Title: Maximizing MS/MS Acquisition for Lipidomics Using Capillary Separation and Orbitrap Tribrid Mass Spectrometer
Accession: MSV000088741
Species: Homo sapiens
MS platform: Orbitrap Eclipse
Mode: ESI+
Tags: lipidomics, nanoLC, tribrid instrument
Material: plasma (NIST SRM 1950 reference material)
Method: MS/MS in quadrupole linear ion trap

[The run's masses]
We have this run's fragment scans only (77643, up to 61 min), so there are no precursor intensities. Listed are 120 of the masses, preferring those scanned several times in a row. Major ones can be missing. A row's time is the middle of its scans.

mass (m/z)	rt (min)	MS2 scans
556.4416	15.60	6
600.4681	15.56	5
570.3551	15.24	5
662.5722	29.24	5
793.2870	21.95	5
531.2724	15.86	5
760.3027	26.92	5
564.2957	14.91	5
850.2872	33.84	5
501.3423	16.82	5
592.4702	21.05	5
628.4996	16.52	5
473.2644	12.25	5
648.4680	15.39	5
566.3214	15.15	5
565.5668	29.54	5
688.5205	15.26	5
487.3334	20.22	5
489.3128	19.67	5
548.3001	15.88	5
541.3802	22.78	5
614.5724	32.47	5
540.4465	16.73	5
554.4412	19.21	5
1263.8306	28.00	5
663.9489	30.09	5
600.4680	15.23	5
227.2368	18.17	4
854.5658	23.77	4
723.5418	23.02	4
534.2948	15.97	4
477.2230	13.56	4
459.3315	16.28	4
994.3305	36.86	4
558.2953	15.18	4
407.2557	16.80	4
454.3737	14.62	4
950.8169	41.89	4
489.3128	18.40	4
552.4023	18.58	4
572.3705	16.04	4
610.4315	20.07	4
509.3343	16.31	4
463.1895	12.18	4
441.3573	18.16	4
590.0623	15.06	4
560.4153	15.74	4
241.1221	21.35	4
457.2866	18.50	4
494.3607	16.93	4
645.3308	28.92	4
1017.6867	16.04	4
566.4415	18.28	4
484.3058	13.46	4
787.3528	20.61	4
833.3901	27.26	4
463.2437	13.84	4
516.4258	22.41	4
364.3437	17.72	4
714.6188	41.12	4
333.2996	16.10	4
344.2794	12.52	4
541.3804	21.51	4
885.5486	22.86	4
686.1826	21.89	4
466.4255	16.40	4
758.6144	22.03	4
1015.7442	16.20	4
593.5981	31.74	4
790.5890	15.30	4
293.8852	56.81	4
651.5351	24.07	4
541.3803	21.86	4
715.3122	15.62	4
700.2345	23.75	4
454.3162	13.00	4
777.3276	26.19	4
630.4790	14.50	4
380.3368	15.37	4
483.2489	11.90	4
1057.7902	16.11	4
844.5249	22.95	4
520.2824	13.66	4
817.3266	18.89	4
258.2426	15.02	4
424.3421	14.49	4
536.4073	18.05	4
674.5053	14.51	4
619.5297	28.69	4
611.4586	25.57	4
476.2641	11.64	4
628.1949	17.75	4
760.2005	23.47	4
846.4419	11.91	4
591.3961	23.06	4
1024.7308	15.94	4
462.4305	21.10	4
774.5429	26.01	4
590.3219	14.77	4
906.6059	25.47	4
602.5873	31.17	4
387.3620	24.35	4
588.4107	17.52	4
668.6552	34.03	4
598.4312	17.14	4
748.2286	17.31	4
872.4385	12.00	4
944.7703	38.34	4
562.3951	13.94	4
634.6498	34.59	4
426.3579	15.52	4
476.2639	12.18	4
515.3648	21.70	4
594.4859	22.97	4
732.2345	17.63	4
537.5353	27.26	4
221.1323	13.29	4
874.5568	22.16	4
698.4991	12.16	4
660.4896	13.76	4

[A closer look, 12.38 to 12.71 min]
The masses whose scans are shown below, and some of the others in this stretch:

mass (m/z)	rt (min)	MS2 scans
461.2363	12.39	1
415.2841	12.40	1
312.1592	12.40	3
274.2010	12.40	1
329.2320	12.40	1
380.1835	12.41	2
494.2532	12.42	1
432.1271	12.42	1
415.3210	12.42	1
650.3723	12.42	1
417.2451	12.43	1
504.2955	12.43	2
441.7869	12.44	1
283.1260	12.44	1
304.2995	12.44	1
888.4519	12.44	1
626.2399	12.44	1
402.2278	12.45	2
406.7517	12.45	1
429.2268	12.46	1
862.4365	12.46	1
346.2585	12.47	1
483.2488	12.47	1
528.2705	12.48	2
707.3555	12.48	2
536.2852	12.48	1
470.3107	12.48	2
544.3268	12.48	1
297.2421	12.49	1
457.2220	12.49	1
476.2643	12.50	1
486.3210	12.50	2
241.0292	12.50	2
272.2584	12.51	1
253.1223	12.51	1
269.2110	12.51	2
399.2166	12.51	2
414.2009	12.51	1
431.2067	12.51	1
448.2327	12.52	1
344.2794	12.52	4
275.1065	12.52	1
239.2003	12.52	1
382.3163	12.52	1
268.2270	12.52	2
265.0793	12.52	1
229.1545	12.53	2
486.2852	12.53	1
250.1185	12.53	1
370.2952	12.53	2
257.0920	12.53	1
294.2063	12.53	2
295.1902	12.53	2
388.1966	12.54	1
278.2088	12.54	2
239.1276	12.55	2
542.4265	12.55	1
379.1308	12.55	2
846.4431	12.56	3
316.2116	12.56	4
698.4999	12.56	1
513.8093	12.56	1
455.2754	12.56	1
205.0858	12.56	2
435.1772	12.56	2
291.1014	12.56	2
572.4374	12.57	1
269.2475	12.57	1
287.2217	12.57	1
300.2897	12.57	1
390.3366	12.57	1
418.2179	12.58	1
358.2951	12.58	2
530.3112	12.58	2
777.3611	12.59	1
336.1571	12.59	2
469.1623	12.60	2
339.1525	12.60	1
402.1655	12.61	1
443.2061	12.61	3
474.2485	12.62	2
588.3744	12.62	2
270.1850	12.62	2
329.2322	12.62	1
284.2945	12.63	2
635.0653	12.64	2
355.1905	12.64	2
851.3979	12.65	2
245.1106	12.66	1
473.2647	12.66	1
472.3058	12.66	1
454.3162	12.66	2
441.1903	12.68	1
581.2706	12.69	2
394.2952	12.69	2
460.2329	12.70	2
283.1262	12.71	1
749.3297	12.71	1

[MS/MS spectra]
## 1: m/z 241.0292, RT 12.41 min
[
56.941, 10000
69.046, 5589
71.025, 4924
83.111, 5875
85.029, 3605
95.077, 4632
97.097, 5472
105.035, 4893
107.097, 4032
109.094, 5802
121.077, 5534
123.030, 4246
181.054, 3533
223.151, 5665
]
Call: Tentative composition C12H10NaO2S+. Another ion of the same compound would help confirm this. Much of the strong signal is not assigned to this ion.

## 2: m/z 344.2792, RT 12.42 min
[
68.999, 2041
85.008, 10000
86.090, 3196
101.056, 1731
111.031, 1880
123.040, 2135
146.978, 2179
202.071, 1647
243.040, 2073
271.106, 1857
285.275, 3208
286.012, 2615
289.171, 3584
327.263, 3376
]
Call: Tentative composition C19H38NO4+. Much of the strong signal is not assigned to this ion.

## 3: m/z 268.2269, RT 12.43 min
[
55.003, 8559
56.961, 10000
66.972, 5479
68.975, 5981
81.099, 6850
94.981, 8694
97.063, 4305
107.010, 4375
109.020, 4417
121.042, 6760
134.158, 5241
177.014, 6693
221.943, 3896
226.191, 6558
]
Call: Tentative composition C16H30NO2+. Much of the strong signal is not assigned to this ion.

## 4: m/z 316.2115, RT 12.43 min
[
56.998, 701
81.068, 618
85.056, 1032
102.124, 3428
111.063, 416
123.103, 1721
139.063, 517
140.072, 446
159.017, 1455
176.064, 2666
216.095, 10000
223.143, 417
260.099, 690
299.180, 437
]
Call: The ion is C16H30NO5+. A better scan would help confirm this. Much of the strong signal is not assigned to this ion.

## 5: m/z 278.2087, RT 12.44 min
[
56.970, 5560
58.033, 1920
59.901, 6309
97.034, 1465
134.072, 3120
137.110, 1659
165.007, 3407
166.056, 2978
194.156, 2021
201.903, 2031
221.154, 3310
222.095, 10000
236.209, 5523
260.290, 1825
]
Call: Tentative composition C15H29NNaO2+. Another ion of the same compound would help confirm this. Much of the strong signal is not assigned to this ion.

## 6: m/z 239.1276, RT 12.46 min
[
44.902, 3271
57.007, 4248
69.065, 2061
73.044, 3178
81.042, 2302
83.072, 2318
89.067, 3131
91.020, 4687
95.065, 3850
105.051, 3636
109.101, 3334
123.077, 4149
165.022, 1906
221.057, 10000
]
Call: Tentative composition C13H19O4+. Another ion of the same compound would help confirm this. Much of the strong signal is not assigned to this ion.

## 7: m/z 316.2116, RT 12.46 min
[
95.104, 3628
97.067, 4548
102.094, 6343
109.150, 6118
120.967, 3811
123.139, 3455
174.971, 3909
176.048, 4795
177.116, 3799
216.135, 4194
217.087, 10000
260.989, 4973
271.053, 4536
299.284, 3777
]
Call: The ion is C16H30NO5+. A better scan would help confirm this. Much of the strong signal is not assigned to this ion.

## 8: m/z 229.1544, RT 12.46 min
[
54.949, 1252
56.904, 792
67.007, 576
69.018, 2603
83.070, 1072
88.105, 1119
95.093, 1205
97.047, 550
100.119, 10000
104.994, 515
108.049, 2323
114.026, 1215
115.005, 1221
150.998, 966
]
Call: Tentative composition C11H21N2O3+. A better scan would help confirm this. Much of the strong signal is not assigned to this ion.

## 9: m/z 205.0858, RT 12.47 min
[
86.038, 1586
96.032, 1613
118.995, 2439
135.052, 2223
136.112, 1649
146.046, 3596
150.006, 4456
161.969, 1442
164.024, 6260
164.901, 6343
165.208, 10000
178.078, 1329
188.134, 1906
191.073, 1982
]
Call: No formula scored well. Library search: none.

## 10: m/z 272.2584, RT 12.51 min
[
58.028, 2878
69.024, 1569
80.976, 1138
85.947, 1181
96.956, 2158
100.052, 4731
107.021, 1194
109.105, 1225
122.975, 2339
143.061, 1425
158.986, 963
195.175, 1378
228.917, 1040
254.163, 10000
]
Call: Tentative composition C16H34NO2+. Much of the strong signal is not assigned to this ion.

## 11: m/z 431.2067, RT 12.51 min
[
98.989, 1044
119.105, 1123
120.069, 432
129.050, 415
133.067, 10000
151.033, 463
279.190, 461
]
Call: The ion is C24H31O7+. A better scan would help confirm this. Much of the strong signal is not assigned to this ion.

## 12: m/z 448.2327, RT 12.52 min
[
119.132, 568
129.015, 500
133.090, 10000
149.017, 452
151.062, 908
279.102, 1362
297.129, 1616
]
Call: The ion is C24H34NO7+. A better scan would help confirm this.

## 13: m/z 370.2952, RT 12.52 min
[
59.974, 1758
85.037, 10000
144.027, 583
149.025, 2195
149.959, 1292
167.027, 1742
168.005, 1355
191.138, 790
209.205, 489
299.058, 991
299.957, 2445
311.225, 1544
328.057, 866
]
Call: Tentative composition C21H40NO4+.

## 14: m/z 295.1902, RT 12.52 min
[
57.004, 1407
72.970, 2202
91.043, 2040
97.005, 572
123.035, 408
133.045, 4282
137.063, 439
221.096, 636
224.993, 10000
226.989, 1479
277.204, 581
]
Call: Likely siloxane background ion. A better scan would help confirm this. Confidence 0.93.

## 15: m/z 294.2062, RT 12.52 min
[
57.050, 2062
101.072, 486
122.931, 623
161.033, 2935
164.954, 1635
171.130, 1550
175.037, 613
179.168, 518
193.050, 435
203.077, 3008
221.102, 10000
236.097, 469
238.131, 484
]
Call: Tentative composition C17H28NO3+. A better scan would help confirm this. Much of the strong signal is not assigned to this ion.

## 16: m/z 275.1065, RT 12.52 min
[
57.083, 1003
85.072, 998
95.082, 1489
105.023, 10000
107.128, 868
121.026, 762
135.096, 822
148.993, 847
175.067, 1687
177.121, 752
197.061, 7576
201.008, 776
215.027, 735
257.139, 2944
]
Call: The ion is C19H15O2+. A better scan would help confirm this.

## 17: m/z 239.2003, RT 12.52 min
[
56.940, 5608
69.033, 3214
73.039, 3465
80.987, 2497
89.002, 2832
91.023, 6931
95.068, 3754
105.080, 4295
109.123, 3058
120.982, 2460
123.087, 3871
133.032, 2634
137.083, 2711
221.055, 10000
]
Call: Tentative composition C15H27O2+. Much of the strong signal is not assigned to this ion.

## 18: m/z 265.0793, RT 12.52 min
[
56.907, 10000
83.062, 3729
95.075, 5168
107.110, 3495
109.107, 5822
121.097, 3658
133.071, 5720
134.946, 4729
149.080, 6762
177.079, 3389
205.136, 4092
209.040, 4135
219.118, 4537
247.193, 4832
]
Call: No formula scored well. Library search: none.

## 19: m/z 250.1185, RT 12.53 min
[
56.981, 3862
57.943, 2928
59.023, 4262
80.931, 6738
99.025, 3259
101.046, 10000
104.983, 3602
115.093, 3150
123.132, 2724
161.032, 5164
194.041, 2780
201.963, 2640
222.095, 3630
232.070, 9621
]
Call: Tentative composition C12H16N3O3+.

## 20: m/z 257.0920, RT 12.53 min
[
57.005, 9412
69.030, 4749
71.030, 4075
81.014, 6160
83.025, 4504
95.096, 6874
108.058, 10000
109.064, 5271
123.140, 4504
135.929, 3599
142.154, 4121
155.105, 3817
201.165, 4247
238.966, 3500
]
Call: No formula scored well. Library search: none.

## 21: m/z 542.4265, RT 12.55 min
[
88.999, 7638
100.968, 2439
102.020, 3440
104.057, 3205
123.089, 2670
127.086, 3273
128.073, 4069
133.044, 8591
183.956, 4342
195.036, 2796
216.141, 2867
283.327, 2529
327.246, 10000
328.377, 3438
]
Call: No formula scored well. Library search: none.

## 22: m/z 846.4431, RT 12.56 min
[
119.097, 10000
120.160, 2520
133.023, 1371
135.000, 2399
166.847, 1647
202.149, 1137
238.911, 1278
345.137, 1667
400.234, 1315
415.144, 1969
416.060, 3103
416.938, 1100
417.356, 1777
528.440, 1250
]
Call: Tentative composition C48H64NO12+. Another ion of the same compound would help confirm this. Much of the strong signal is not assigned to this ion.

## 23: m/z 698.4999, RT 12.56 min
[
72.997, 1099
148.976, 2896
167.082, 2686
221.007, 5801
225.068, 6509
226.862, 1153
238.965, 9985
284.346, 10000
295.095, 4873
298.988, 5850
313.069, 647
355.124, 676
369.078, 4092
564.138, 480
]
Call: Likely siloxane background ion. A better scan would help confirm this. Confidence 0.92.

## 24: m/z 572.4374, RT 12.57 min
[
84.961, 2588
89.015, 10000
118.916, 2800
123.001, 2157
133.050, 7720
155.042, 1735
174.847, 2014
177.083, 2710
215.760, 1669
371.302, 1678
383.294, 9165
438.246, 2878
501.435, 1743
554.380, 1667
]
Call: No formula scored well. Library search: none.

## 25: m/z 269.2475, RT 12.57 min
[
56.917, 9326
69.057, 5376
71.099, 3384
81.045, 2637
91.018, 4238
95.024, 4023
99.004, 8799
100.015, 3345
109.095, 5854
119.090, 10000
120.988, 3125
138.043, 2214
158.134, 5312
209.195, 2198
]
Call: No formula scored well. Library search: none.

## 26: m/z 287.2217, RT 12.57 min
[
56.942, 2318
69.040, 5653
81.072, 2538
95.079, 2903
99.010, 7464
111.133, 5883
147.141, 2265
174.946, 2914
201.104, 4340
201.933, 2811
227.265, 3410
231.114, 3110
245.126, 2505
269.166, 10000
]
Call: Tentative composition C16H31O4+. Much of the strong signal is not assigned to this ion.

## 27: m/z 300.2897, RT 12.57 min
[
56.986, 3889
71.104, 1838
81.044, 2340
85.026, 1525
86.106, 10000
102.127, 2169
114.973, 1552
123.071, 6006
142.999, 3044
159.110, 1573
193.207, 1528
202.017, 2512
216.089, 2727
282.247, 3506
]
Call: Tentative composition C18H38NO2+. Much of the strong signal is not assigned to this ion.

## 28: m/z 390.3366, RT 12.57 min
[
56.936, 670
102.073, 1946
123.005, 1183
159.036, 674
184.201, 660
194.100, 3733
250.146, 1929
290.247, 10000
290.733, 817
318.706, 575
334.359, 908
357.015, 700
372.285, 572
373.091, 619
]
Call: Tentative composition C25H44NO2+. Confidence 0.85.
Peak formulas, by exact mass:
  290.247 C19H32NO+

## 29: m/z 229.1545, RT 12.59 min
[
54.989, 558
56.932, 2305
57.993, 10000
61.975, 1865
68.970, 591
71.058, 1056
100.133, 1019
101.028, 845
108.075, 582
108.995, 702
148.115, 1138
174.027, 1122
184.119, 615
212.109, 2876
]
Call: Tentative composition C11H21N2O3+. A better scan would help confirm this.

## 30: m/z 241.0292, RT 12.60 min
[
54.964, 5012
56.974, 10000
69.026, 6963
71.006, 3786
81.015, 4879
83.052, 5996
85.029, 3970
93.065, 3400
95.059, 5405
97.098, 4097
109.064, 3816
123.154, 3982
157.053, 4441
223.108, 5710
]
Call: Tentative composition C12H10NaO2S+. Another ion of the same compound would help confirm this. Much of the strong signal is not assigned to this ion.

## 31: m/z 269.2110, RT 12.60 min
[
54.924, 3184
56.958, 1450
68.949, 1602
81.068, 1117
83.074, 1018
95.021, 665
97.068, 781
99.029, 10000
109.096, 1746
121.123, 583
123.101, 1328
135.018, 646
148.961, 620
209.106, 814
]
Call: The ion is C16H29O3+. A better scan would help confirm this. Much of the strong signal is not assigned to this ion.

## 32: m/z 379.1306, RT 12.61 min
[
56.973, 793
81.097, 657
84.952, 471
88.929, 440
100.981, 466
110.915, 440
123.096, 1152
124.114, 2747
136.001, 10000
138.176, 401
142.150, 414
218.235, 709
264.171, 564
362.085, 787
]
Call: Tentative composition C21H24KO4+. Another ion of the same compound would help confirm this. Much of the strong signal is not assigned to this ion.

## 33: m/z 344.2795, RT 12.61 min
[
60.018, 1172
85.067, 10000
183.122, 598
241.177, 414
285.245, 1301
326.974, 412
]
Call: Tentative composition C19H38NO4+. Much of the strong signal is not assigned to this ion.

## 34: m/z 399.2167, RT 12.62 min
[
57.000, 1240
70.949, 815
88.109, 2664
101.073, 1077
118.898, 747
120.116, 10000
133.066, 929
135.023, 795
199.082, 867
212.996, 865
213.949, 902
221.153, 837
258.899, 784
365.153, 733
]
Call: Tentative composition C24H31O5+. A better scan would help confirm this. Much of the strong signal is not assigned to this ion.

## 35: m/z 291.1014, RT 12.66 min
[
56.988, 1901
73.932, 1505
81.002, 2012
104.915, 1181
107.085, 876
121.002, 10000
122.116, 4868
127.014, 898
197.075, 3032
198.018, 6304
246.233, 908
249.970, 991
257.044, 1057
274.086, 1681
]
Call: No formula scored well. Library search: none.

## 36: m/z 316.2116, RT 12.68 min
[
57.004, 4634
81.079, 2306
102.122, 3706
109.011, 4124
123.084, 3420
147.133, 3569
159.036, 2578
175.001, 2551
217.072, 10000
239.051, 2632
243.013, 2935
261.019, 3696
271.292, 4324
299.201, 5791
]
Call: The ion is C16H30NO5+. A better scan would help confirm this. Much of the strong signal is not assigned to this ion.

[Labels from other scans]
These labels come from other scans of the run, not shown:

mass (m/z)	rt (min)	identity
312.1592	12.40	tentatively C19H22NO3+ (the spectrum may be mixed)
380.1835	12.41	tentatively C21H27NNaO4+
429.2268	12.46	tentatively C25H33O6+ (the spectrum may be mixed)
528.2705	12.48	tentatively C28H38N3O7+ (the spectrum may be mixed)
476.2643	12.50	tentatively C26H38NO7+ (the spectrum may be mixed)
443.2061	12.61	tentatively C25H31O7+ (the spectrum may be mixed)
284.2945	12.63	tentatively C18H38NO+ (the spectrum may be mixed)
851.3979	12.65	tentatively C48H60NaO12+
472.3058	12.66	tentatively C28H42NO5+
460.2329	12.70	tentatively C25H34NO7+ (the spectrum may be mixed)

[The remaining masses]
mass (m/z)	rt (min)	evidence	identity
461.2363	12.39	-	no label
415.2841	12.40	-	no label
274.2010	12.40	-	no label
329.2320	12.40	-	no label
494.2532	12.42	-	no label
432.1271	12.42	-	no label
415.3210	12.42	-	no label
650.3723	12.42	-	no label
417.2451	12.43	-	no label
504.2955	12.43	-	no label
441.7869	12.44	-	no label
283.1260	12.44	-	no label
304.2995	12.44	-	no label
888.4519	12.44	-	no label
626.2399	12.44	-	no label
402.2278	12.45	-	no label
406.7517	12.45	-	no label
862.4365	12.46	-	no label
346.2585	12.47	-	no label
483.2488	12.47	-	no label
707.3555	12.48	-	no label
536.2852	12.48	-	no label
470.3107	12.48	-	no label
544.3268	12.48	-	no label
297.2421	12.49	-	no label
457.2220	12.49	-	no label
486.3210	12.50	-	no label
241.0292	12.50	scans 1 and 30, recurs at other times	tentatively C12H10NaO2S+ (the spectrum may be mixed) (perhaps background, or a peak's tail)
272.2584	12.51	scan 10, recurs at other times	tentatively C16H34NO2+ (the spectrum may be mixed) (perhaps background, or a peak's tail)
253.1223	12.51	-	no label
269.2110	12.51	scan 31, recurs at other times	probably C16H29O3+ (the spectrum may be mixed) (perhaps background, or a peak's tail)
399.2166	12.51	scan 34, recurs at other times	tentatively C24H31O5+ (the spectrum may be mixed) (perhaps background, or a peak's tail)
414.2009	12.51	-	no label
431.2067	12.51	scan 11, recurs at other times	probably C24H31O7+ (the spectrum may be mixed) (perhaps background, or a peak's tail)
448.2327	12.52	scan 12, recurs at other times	probably C24H34NO7+ (perhaps background, or a peak's tail)
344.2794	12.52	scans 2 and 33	tentatively C19H38NO4+ (the spectrum may be mixed)
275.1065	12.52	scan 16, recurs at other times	probably C19H15O2+ (perhaps background, or a peak's tail)
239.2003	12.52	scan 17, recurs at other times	tentatively C15H27O2+ (the spectrum may be mixed) (perhaps background, or a peak's tail)
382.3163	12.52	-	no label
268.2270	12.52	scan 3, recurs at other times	tentatively C16H30NO2+ (the spectrum may be mixed) (perhaps background, or a peak's tail)
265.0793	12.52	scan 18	no label
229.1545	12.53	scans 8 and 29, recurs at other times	tentatively C11H21N2O3+ (the spectrum may be mixed) (perhaps background, or a peak's tail)
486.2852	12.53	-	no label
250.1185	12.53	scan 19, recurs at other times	tentatively C12H16N3O3+ (perhaps background, or a peak's tail)
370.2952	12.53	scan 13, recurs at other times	tentatively C21H40NO4+ (perhaps background, or a peak's tail)
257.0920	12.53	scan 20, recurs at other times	no label (perhaps background, or a peak's tail)
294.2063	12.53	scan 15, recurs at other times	tentatively C17H28NO3+ (the spectrum may be mixed) (perhaps background, or a peak's tail)
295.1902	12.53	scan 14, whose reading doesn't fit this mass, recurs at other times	no label (perhaps background, or a peak's tail)
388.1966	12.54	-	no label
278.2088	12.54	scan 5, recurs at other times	tentatively C15H29NNaO2+ (the spectrum may be mixed) (perhaps background, or a peak's tail)
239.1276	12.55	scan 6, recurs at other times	tentatively C13H19O4+ (the spectrum may be mixed) (perhaps background, or a peak's tail)
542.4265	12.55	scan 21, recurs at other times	no label (perhaps background, or a peak's tail)
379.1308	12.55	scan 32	tentatively C21H24KO4+ (the spectrum may be mixed)
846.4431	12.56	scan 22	tentatively C48H64NO12+ (the spectrum may be mixed)
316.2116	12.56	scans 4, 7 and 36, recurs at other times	probably C16H30NO5+ (the spectrum may be mixed) (perhaps background, or a peak's tail)
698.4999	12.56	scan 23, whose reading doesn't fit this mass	no label
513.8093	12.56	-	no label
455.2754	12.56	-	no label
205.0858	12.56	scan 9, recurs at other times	no label (perhaps background, or a peak's tail)
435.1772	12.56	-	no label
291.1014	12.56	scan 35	no label
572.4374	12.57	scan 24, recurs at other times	no label (perhaps background, or a peak's tail)
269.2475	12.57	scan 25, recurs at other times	no label (perhaps background, or a peak's tail)
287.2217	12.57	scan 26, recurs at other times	tentatively C16H31O4+ (the spectrum may be mixed) (perhaps background, or a peak's tail)
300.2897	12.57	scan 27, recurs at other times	tentatively C18H38NO2+ (the spectrum may be mixed) (perhaps background, or a peak's tail)
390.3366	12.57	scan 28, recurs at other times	tentatively C25H44NO2+ (perhaps background, or a peak's tail)
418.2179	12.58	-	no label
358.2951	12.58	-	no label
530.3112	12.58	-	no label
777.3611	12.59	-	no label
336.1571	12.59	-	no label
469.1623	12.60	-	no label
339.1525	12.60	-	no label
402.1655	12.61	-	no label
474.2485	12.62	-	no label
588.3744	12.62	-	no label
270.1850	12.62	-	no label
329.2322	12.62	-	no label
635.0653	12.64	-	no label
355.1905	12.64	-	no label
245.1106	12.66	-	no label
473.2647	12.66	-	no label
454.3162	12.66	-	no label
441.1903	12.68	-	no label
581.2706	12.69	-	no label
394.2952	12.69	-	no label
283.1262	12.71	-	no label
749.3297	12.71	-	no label